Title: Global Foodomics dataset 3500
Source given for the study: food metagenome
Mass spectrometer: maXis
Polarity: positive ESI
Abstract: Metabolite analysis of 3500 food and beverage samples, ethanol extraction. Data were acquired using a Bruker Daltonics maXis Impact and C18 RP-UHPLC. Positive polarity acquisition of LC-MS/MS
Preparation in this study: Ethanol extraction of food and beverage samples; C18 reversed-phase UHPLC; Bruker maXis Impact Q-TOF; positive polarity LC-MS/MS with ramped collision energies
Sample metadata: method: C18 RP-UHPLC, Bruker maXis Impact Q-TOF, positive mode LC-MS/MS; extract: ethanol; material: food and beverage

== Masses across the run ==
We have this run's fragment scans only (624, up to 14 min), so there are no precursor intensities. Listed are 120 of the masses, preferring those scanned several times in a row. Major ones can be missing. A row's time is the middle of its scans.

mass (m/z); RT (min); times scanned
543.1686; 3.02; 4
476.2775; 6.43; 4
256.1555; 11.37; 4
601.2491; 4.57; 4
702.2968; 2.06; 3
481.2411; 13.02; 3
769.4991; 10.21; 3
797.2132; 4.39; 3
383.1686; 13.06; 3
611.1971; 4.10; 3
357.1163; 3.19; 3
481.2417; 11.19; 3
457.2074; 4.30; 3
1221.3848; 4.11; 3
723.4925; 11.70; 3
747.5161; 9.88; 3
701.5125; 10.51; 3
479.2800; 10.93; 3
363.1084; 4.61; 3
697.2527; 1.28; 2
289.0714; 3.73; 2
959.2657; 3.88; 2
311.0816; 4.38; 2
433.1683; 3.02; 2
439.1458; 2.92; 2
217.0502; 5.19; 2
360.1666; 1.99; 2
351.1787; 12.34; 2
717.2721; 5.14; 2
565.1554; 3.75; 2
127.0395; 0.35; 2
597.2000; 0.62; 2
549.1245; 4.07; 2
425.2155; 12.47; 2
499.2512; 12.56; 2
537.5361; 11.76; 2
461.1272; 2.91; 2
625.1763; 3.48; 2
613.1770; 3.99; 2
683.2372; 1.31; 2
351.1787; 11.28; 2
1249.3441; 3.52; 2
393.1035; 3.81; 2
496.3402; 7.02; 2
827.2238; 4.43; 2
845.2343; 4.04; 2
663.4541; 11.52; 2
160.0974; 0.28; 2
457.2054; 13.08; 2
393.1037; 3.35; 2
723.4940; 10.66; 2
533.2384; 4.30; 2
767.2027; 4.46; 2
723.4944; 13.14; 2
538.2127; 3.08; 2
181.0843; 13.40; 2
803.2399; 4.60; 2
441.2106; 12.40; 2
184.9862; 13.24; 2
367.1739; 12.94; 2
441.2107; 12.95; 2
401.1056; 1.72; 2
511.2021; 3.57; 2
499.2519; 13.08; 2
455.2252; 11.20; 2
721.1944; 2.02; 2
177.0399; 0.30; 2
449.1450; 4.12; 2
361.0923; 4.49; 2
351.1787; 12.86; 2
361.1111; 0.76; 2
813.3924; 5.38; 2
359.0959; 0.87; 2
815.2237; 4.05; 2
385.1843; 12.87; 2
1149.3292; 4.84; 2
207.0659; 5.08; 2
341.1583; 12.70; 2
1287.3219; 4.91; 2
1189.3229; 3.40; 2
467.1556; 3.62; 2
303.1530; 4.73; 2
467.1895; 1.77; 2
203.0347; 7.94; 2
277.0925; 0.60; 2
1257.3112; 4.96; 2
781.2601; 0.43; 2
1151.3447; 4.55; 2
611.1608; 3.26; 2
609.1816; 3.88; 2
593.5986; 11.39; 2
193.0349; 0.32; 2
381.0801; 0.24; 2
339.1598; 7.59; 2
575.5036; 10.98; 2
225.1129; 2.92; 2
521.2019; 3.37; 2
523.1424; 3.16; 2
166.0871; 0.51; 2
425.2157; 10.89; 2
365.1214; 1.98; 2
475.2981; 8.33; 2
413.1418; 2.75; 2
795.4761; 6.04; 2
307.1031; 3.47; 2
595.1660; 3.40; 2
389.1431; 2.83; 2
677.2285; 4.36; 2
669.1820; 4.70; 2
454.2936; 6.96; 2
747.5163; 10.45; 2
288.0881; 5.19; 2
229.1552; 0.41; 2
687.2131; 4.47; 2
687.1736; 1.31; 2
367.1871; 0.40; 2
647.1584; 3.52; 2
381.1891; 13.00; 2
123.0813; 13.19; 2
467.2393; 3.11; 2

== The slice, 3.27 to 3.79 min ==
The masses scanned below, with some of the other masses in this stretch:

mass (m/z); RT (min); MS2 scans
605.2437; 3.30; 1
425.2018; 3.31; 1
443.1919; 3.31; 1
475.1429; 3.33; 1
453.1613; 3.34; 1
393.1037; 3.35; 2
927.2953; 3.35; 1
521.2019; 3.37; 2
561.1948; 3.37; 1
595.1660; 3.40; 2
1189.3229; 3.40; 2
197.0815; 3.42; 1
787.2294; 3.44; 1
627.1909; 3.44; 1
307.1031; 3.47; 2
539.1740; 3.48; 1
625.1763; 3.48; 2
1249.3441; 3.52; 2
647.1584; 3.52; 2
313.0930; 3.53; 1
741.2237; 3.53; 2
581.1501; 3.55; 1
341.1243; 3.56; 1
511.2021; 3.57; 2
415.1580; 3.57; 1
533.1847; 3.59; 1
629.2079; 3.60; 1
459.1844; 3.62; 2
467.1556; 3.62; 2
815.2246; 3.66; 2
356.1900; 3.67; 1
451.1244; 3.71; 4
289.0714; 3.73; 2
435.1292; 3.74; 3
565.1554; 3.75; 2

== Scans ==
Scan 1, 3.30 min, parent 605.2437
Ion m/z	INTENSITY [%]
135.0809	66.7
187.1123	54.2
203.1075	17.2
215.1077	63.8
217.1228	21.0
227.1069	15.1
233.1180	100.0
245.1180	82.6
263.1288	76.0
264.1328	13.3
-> Ion formula C27H41O15+; adduct and structure open.
Annotated peaks: 263.1288: C15H19O4+; 245.1180: C15H17O3+; 233.1180: C14H17O3+; 227.1069: C15H15O2+; 217.1228: C14H17O2+; 215.1077: C14H15O2+; 203.1075: C13H15O2+; 187.1123: C13H15O+; 135.0809: C9H11O+

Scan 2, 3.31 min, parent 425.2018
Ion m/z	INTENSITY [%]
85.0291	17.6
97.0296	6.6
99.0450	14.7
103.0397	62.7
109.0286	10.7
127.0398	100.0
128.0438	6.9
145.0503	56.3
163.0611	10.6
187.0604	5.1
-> C18H33O11+; most likely C18H32O11 as [M+H]+. No structure assigned. Likely class: Saccharolipids.
Annotated peaks: 187.0604: C8H11O5+; 163.0611: C6H11O5+; 145.0503: C6H9O4+; 127.0398: C6H7O3+; 109.0286: C6H5O2+; 103.0397: C4H7O3+; 99.0450: C5H7O2+; 97.0296: C5H5O2+; 85.0291: C4H5O2+

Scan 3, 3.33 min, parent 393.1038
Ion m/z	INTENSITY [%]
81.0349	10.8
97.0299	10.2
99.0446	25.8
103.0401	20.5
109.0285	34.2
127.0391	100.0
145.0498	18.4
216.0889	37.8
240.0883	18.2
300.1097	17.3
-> Ion formula C15H21O12+; adduct and structure open.
Annotated peaks: 145.0498: C6H9O4+; 127.0391: C6H7O3+; 109.0285: C6H5O2+; 103.0401: C4H7O3+; 99.0446: C5H7O2+; 97.0299: C5H5O2+; 81.0349: C5H5O+

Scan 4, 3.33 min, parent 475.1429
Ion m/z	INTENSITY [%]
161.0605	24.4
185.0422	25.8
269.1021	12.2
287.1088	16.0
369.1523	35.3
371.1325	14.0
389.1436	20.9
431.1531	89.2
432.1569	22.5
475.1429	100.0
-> C18H28NaO13+; most likely C18H28O13 as [M+Na]+. No structure assigned.
Annotated peaks: 475.1429: C18H28NaO13+ precursor; 431.1531: C17H28NaO11+; 389.1436: C15H26NaO10+; 369.1523: C16H26NaO8+; 185.0422: C6H10NaO5+; 161.0605: C10H9O2+

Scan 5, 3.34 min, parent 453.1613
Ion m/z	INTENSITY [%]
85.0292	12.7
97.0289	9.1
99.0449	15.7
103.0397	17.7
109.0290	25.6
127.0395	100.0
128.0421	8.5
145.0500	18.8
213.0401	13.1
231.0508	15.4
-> Appears at about the same time as scan 4, and together they fit one molecule, C18H28O13, as [M+Na]+ there and [M+H]+ here. So this ion is probably C18H29O13+.
Annotated peaks: 231.0508: C9H11O7+; 213.0401: C9H9O6+; 145.0500: C6H9O4+; 127.0395: C6H7O3+; 109.0290: C6H5O2+; 103.0397: C4H7O3+; 99.0449: C5H7O2+; 97.0289: C5H5O2+; 85.0292: C4H5O2+

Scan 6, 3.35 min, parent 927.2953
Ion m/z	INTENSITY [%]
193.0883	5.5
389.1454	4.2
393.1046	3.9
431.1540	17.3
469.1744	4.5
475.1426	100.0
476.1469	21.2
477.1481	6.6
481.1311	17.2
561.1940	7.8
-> Elutes with scan 4, and the two masses fit one molecule, C18H28O13, as [M+Na]+ there and [2M+Na]+ here. So this ion is probably C36H56NaO26+.
Annotated peaks: 469.1744: C22H29O11+; 193.0883: C11H13O3+

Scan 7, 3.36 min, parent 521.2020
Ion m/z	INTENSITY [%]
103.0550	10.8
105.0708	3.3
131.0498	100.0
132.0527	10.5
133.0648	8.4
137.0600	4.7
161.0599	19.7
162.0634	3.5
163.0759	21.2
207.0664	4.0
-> Ion formula C26H33O11+; adduct and structure open.
Annotated peaks: 163.0759: C10H11O2+; 161.0599: C10H9O2+; 137.0600: C8H9O2+; 133.0648: C9H9O+; 131.0498: C9H7O+; 103.0550: C8H7+

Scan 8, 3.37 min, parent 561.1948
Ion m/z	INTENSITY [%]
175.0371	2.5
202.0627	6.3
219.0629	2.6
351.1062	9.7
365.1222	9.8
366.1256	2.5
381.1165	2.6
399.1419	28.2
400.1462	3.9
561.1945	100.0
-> C26H34NaO12+; most likely C26H34O12 as [M+Na]+. No structure assigned. Likely class: Lignan glycosides.
Annotated peaks: 561.1945: C26H34NaO12+ precursor; 399.1419: C20H24NaO7+; 381.1165: C16H22NaO9+; 219.0629: C10H12NaO4+; 175.0371: C8H8NaO3+
Structure candidates for C26H34O12 [M+Na]+, most likely first: Citrusin A, COc1cc(C=CCO)ccc1OC(CO)C(O)c1ccc(OC2OC(CO)C(O)C(O)C2O)c(OC)c1 (0.45); COc1cc(C(O)C(COC2OC(CO)C(O)C(O)C2O)Oc2ccc(C=CCO)cc2OC)ccc1O (0.04); COc1ccc(C=CCO)cc1OC(CO)C(O)c1ccc(OC2OC(CO)C(O)C(O)C2O)c(OC)c1 (0.03); something else (0.48)

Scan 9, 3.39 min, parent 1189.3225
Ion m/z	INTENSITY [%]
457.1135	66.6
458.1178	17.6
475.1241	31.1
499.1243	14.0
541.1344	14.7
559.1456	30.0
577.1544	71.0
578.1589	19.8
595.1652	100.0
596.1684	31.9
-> Ion formula C54H61O30+; adduct and structure open. Some main peaks are unassigned, so the spectrum may be mixed.

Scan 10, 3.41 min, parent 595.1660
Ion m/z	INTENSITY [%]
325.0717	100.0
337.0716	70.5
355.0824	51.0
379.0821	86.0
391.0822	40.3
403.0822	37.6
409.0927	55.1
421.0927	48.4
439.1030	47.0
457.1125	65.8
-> C27H30O15, seen as [M+H]+. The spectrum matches Vicenin 2, O=c1cc(-c2ccc(O)cc2)oc2c(C3OC(CO)C(O)C(O)C3O)c(O)c(C3OC(CO)C(O)C(O)C3O)c(O)c12 (MSI level 2). Alternative with the same formula: 5,7-dihydroxy-3-(4-hydroxyphenyl)-6,8-bis[3,4,5-trihydroxy-6-(hydroxymethyl)oxan-2-yl]chromen-4-one (O=c1c(-c2ccc(O)cc2)coc2c(C3OC(CO)C(O)C(O)C3O)c(O)c(C3OC(CO)C(O)C(O)C3O)c(O)c12).
Annotated peaks: 457.1125: C23H21O10+; 355.0824: C19H15O7+; 337.0716: C19H13O6+; 325.0717: C18H13O6+

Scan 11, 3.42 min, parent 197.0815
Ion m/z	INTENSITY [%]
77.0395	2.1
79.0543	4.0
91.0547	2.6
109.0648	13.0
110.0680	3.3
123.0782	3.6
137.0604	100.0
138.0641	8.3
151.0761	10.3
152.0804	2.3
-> C10H13O4+; most likely C10H12O4 as [M+H]+. No structure assigned.
Annotated peaks: 151.0761: C9H11O2+; 137.0604: C8H9O2+; 109.0648: C7H9O+

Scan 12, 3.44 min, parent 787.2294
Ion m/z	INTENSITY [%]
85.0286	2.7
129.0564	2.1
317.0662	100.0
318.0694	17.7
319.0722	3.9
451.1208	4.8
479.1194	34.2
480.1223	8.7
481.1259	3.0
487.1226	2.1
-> Ion formula C34H43O21+; adduct and structure open. Likely class: Flavonoids.
Annotated peaks: 479.1194: C22H23O12+; 317.0662: C16H13O7+
Structure candidates, most likely first: COc1cc(-c2oc3cc(OC4OC(COC5OC(C)C(O)C(O)C5O)C(O)C(O)C4O)cc(O)c3c(=O)c2OC2OC(CO)C(O)C(O)C2O)ccc1O as [M+H]+ (0.12); COc1cc(-c2oc3cc(OC4OC(CO)C(O)C(O)C4O)cc(O)c3c(=O)c2OC2OC(COC3OC(C)C(O)C(O)C3O)C(O)C(O)C2O)ccc1O as [M+H]+ (0.08); COc1ccc(-c2oc3cc(OC4OC(CO)C(O)C(O)C4O)cc(O)c3c(=O)c2OC2OC(COC3OC(C)C(O)C(O)C3O)C(O)C(O)C2O)cc1O as [M+H]+ (0.07); COc1cc(-c2[o+]c3cc(O)cc(OC4OC(CO)C(O)C(O)C4O)c3cc2OC2OC(COC3OC(C)C(O)C(O)C3O)C(O)C(O)C2O)cc(O)c1O as [M]+ (0.07); something else (0.66)

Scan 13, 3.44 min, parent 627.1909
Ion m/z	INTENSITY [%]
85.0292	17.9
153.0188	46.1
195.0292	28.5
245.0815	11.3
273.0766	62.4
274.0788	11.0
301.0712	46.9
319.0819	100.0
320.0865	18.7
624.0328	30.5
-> C28H35O16+; most likely C28H34O16 as [M+H]+. No structure assigned.
Annotated peaks: 319.0819: C16H15O7+; 301.0712: C16H13O6+; 273.0766: C15H13O5+; 245.0815: C14H13O4+; 195.0292: C9H7O5+; 153.0188: C7H5O4+; 85.0292: C4H5O2+
Structure candidates for C28H34O16 [M+H]+, most likely first: COc1ccc(C2Oc3cc(OC4OC(CO)C(O)C(O)C4OC4OC(C)C(O)C(O)C4O)cc(O)c3C(=O)C2O)cc1O (0.07); COc1cc(C2Oc3cc(O)cc(O)c3C(=O)C2OC2OC(COC3OC(C)C(O)C(O)C3O)C(O)C(O)C2O)ccc1O (0.04); something else (0.89)

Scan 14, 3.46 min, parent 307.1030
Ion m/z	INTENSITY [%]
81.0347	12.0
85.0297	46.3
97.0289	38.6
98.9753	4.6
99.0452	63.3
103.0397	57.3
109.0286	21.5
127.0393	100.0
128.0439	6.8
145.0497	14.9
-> Ion formula C12H19O9+; adduct and structure open.
Annotated peaks: 145.0497: C6H9O4+; 127.0393: C6H7O3+; 109.0286: C6H5O2+; 103.0397: C4H7O3+; 99.0452: C5H7O2+; 97.0289: C5H5O2+; 85.0297: C4H5O2+; 81.0347: C5H5O+

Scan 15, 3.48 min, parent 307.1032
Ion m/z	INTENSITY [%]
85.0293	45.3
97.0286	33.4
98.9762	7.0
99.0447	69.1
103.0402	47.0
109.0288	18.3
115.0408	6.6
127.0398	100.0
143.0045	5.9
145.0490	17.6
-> Ion formula C12H19O9+; adduct and structure open.
Annotated peaks: 145.0490: C6H9O4+; 127.0398: C6H7O3+; 109.0288: C6H5O2+; 103.0402: C4H7O3+; 99.0447: C5H7O2+; 97.0286: C5H5O2+; 85.0293: C4H5O2+

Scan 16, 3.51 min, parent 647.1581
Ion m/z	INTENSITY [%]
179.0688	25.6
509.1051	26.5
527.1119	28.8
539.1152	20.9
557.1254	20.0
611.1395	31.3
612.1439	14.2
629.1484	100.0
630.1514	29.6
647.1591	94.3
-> C28H32NaO16+; most likely C28H32O16 as [M+Na]+. No structure assigned. Another ion of the same compound would help confirm this.
Annotated peaks: 647.1591: C28H32NaO16+ precursor; 629.1484: C28H30NaO15+; 557.1254: C25H26NaO13+; 539.1152: C25H24NaO12+; 509.1051: C24H22NaO11+; 179.0688: C8H12NaO3+

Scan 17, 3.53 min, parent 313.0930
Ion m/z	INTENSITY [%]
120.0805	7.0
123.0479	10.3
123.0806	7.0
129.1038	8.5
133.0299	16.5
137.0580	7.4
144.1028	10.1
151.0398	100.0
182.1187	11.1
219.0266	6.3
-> Ion formula C14H17O8+; adduct and structure open.
Annotated peaks: 151.0398: C8H7O3+; 133.0299: C8H5O2+; 123.0806: C8H11O+

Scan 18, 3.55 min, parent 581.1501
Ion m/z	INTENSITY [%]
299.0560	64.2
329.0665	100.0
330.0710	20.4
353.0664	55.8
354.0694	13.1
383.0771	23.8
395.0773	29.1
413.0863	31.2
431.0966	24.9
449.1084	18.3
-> Ion formula C26H29O15+; adduct and structure open.
Annotated peaks: 449.1084: C21H21O11+; 431.0966: C21H19O10+; 413.0863: C21H17O9+; 383.0771: C20H15O8+; 353.0664: C19H13O7+; 329.0665: C17H13O7+; 299.0560: C16H11O6+

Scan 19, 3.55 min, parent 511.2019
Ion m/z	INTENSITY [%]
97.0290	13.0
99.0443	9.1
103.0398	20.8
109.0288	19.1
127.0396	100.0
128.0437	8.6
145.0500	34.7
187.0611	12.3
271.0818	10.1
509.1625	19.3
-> C21H35O14+; most likely C21H34O14 as [M+H]+. No structure assigned.
Annotated peaks: 271.0818: C12H15O7+; 187.0611: C8H11O5+; 145.0500: C6H9O4+; 127.0396: C6H7O3+; 109.0288: C6H5O2+; 103.0398: C4H7O3+; 99.0443: C5H7O2+; 97.0290: C5H5O2+

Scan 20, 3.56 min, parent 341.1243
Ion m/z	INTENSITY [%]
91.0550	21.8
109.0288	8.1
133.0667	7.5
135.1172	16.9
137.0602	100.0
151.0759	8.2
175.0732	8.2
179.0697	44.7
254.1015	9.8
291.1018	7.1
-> Ion formula probably C16H21O8+.
Annotated peaks: 179.0697: C10H11O3+; 151.0759: C9H11O2+; 137.0602: C8H9O2+; 135.1172: C10H15+; 109.0288: C6H5O2+; 91.0550: C7H7+

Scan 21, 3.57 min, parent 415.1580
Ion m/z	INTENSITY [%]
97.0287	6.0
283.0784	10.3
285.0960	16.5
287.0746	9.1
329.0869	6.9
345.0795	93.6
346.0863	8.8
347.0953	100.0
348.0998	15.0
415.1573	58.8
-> C17H28NaO10+; most likely C17H28O10 as [M+Na]+. No structure assigned.
Annotated peaks: 415.1573: C17H28NaO10+ precursor; 347.0953: C12H20NaO10+; 345.0795: C12H18NaO10+; 287.0746: C10H16NaO8+; 283.0784: C11H16NaO7+; 97.0287: C5H5O2+
Structure candidates for C17H28O10 [M+Na]+, most likely first: C=CC(C)(C)OC1OC(COC(=O)CC(C)(O)CC(=O)O)C(O)C(O)C1O (in silico) (0.14); CC(C)=CCOC1OC(COC(=O)CC(C)(O)CC(=O)O)C(O)C(O)C1O (in silico) (0.04); something else (0.82)

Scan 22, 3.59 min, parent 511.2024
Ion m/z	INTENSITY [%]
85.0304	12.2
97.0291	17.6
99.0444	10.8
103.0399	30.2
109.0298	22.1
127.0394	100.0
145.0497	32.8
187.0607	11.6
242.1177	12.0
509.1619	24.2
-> C21H35O14+; most likely C21H34O14 as [M+H]+. No structure assigned. Likely class: Saccharolipids.
Annotated peaks: 187.0607: C8H11O5+; 145.0497: C6H9O4+; 127.0394: C6H7O3+; 109.0298: C6H5O2+; 103.0399: C4H7O3+; 99.0444: C5H7O2+; 97.0291: C5H5O2+

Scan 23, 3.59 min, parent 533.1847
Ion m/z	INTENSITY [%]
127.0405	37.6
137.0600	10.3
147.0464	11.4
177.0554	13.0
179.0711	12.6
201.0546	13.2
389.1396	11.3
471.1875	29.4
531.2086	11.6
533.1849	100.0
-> Elutes with scan 19, and the two masses fit one molecule, C21H34O14, as [M+H]+ there and [M+Na]+ here. The ion is then C21H34NaO14+.
Annotated peaks: 533.1849: C21H34NaO14+ precursor; 471.1875: C20H32NaO11+; 179.0711: C10H11O3+; 177.0554: C10H9O3+; 137.0600: C8H9O2+; 127.0405: C6H7O3+

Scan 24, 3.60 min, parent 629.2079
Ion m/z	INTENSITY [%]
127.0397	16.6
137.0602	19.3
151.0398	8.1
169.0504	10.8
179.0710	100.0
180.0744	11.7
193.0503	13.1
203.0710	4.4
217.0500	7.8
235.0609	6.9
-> Ion formula C28H37O16+; adduct and structure open.
Annotated peaks: 235.0609: C12H11O5+; 217.0500: C12H9O4+; 203.0710: C12H11O3+; 193.0503: C10H9O4+; 179.0710: C10H11O3+; 169.0504: C8H9O4+; 151.0398: C8H7O3+; 137.0602: C8H9O2+; 127.0397: C6H7O3+

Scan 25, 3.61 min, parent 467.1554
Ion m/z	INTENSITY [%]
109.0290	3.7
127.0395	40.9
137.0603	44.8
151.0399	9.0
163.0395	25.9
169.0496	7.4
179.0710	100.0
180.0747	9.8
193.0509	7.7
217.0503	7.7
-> Ion formula C22H27O11+; adduct and structure open.
Annotated peaks: 217.0503: C12H9O4+; 193.0509: C10H9O4+; 179.0710: C10H11O3+; 169.0496: C8H9O4+; 163.0395: C9H7O3+; 151.0399: C8H7O3+; 137.0603: C8H9O2+; 127.0395: C6H7O3+

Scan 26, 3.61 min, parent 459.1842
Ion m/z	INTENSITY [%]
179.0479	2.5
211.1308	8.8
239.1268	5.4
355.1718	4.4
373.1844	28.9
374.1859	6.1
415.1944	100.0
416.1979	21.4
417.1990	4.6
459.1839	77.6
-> C19H32NaO11+; most likely C19H32O11 as [M+Na]+. No structure assigned.
Annotated peaks: 459.1839: C19H32NaO11+ precursor; 415.1944: C18H32NaO9+; 373.1844: C16H30NaO8+; 355.1718: C16H28NaO7+; 239.1268: C11H20NaO4+; 211.1308: C10H20NaO3+

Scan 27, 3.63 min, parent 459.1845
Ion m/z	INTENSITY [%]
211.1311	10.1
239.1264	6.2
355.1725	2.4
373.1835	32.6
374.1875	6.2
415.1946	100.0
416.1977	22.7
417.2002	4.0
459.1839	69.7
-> C19H32NaO11+; most likely C19H32O11 as [M+Na]+. No structure assigned.
Annotated peaks: 459.1839: C19H32NaO11+ precursor; 415.1946: C18H32NaO9+; 373.1835: C16H30NaO8+; 239.1264: C11H20NaO4+; 211.1311: C10H20NaO3+

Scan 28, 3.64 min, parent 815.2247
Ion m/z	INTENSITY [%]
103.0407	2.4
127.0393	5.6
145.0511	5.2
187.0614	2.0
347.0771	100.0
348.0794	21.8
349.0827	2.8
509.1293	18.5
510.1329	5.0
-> C35H43O22+; most likely C35H42O22 as [M+H]+. No structure assigned.
Annotated peaks: 509.1293: C23H25O13+; 347.0771: C17H15O8+; 145.0511: C6H9O4+; 127.0393: C6H7O3+
Structure candidates for C35H42O22 [M+H]+, most likely first: COc1cc(-c2oc3c(OC)c(O)cc(O)c3c(=O)c2OC2OC(COC(=O)CC(C)(O)CC(=O)OC3OC(CO)C(O)C(O)C3O)C(O)C(O)C2O)ccc1O (0.16); something else (0.84)

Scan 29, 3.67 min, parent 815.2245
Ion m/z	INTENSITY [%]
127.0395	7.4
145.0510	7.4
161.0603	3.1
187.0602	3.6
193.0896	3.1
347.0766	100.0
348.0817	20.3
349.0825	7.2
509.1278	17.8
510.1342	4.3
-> C35H43O22+; most likely C35H42O22 as [M+H]+. No structure assigned.
Annotated peaks: 509.1278: C23H25O13+; 347.0766: C17H15O8+; 145.0510: C6H9O4+; 127.0395: C6H7O3+
Structure candidates for C35H42O22 [M+H]+, most likely first: COc1cc(-c2oc3c(OC)c(O)cc(O)c3c(=O)c2OC2OC(COC(=O)CC(C)(O)CC(=O)OC3OC(CO)C(O)C(O)C3O)C(O)C(O)C2O)ccc1O (0.16); something else (0.84)

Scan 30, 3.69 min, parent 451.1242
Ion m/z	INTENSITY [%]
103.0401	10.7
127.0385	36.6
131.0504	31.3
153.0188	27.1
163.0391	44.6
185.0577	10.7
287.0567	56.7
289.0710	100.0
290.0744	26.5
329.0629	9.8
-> C21H23O11+; most likely C21H22O11 as [M+H]+. No structure assigned.
Annotated peaks: 289.0710: C15H13O6+; 287.0567: C15H11O6+; 163.0391: C9H7O3+; 153.0188: C7H5O4+; 131.0504: C9H7O+; 127.0385: C6H7O3+; 103.0401: C4H7O3+
Structure candidates for C21H22O11 [M+H]+, most likely first: Eriodictyol-7-O-glucoside, O=C1CC(c2ccc(O)c(O)c2)Oc2cc(OC3OC(CO)C(O)C(O)C3O)cc(O)c21 (0.12); 5,7,3',5'-tetrahydroxyflavanone-7-O-glucopyranoside, O=C1CC(c2cc(O)cc(O)c2)Oc2cc(OC3OC(CO)C(O)C(O)C3O)cc(O)c21 (0.03); something else (0.85)

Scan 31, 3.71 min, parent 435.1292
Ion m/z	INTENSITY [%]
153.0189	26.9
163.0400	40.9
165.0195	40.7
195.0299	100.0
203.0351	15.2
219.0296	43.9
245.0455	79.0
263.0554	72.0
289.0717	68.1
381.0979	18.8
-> C21H23O10+; most likely C21H22O10 as [M+H]+. No structure assigned. Likely class: Flavonoids.
Annotated peaks: 381.0979: C21H17O7+; 289.0717: C15H13O6+; 263.0554: C13H11O6+; 245.0455: C13H9O5+; 219.0296: C11H7O5+; 203.0351: C11H7O4+; 195.0299: C9H7O5+; 165.0195: C8H5O4+; 163.0400: C9H7O3+; 153.0189: C7H5O4+

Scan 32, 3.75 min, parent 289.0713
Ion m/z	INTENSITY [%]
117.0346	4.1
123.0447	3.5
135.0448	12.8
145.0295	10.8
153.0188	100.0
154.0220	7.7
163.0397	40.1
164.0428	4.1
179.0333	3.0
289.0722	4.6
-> Eriodictyol, C15H12O6, [M+H]+, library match (level 2). SMILES O=C1CC(c2ccc(O)c(O)c2)Oc2cc(O)cc(O)c21 The spectrum does not separate it from O=C1c2cc(O)cc(O)c2OCC1c1ccc(O)c(O)c1.
Annotated peaks: 289.0722: C15H13O6+ precursor; 179.0333: C9H7O4+; 163.0397: C9H7O3+; 153.0188: C7H5O4+; 145.0295: C9H5O2+; 135.0448: C8H7O2+; 123.0447: C7H7O2+; 117.0346: C8H5O+

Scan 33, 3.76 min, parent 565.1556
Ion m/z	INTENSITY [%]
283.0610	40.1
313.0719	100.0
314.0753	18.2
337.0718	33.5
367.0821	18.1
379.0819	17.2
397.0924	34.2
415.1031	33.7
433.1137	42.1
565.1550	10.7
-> [M+H]+ of Isovitexin 2''-O-arabinoside (C26H28O14); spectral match. O=c1cc(-c2ccc(O)cc2)oc2cc(O)c(C3OC(CO)C(O)C(O)C3OC3OCC(O)C(O)C3O)c(O)c12 Could also be O=c1c(-c2ccc(O)cc2)coc2c(C3OC(CO)C(O)C(OC4OCC(O)C(O)C4O)C3O)c(O)cc(O)c12.
Annotated peaks: 565.1550: C26H29O14+ precursor; 433.1137: C21H21O10+; 415.1031: C21H19O9+; 397.0924: C21H17O8+; 367.0821: C20H15O7+; 337.0718: C19H13O6+; 313.0719: C17H13O6+; 283.0610: C16H11O5+

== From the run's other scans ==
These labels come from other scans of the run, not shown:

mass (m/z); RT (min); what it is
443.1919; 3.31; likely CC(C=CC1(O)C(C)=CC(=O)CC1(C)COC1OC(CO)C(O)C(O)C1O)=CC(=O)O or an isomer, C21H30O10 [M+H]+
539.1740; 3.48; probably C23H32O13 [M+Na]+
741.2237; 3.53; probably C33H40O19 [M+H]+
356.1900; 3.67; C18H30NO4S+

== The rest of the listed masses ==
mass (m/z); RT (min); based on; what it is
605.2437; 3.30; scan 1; C27H41O15+
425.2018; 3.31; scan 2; probably C18H32O11 [M+H]+
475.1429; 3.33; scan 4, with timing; probably [M+Na]+ of the molecule that gives 453.1613 (C18H28O13)
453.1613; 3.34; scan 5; probably C18H28O13 [M+H]+
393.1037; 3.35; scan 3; C15H21O12+
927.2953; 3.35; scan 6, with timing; probably [2M+Na]+ of the molecule that gives 453.1613 (C18H28O13)
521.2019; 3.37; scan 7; C26H33O11+
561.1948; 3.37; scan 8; probably C26H34O12 [M+Na]+
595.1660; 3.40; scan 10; putatively Vicenin 2 or an isomer, C27H30O15 [M+H]+
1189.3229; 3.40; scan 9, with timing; probably [2M+H]+ of the molecule that gives 595.1660 (putatively Vicenin 2 or an isomer)
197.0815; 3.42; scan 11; probably C10H12O4 [M+H]+
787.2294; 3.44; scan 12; C34H43O21+
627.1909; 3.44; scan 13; probably C28H34O16 [M+H]+
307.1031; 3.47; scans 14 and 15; C12H19O9+
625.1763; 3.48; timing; probably [M+H]+ of the molecule that gives 647.1584 (C28H32O16)
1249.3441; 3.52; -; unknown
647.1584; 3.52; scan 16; probably C28H32O16 [M+Na]+
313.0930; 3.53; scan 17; C14H17O8+
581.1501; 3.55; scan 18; C26H29O15+
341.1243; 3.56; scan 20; tentatively C16H21O8+
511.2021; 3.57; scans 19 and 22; probably C21H34O14 [M+H]+
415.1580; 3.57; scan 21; probably C17H28O10 [M+Na]+
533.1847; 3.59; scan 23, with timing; probably [M+Na]+ of the molecule that gives 511.2021 (C21H34O14)
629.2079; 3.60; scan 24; C28H37O16+
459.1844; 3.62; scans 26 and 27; probably C19H32O11 [M+Na]+
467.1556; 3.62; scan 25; C22H27O11+
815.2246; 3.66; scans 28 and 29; probably C35H42O22 [M+H]+
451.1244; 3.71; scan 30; probably C21H22O11 [M+H]+
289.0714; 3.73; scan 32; putatively Eriodictyol or an isomer, C15H12O6 [M+H]+
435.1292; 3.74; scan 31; probably C21H22O10 [M+H]+
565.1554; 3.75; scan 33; putatively Isovitexin 2''-O-arabinoside or an isomer, C26H28O14 [M+H]+

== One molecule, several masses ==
- At 3.34 min, 3 masses probably come from one molecule, C18H28O13: 453.1613 [M+H]+, 475.1429 [M+Na]+ and 927.2953 [2M+Na]+.
- At 3.40 min, 2 masses probably come from one molecule, putatively Vicenin 2 or an isomer (C27H30O15): 595.1660 [M+H]+ and 1189.3229 [2M+H]+.
- At 3.52 min, 2 masses probably come from one molecule, C28H32O16: 647.1584 [M+Na]+ and 625.1763 [M+H]+.
- At 3.57 min, 2 masses probably come from one molecule, C21H34O14: 511.2021 [M+H]+ and 533.1847 [M+Na]+.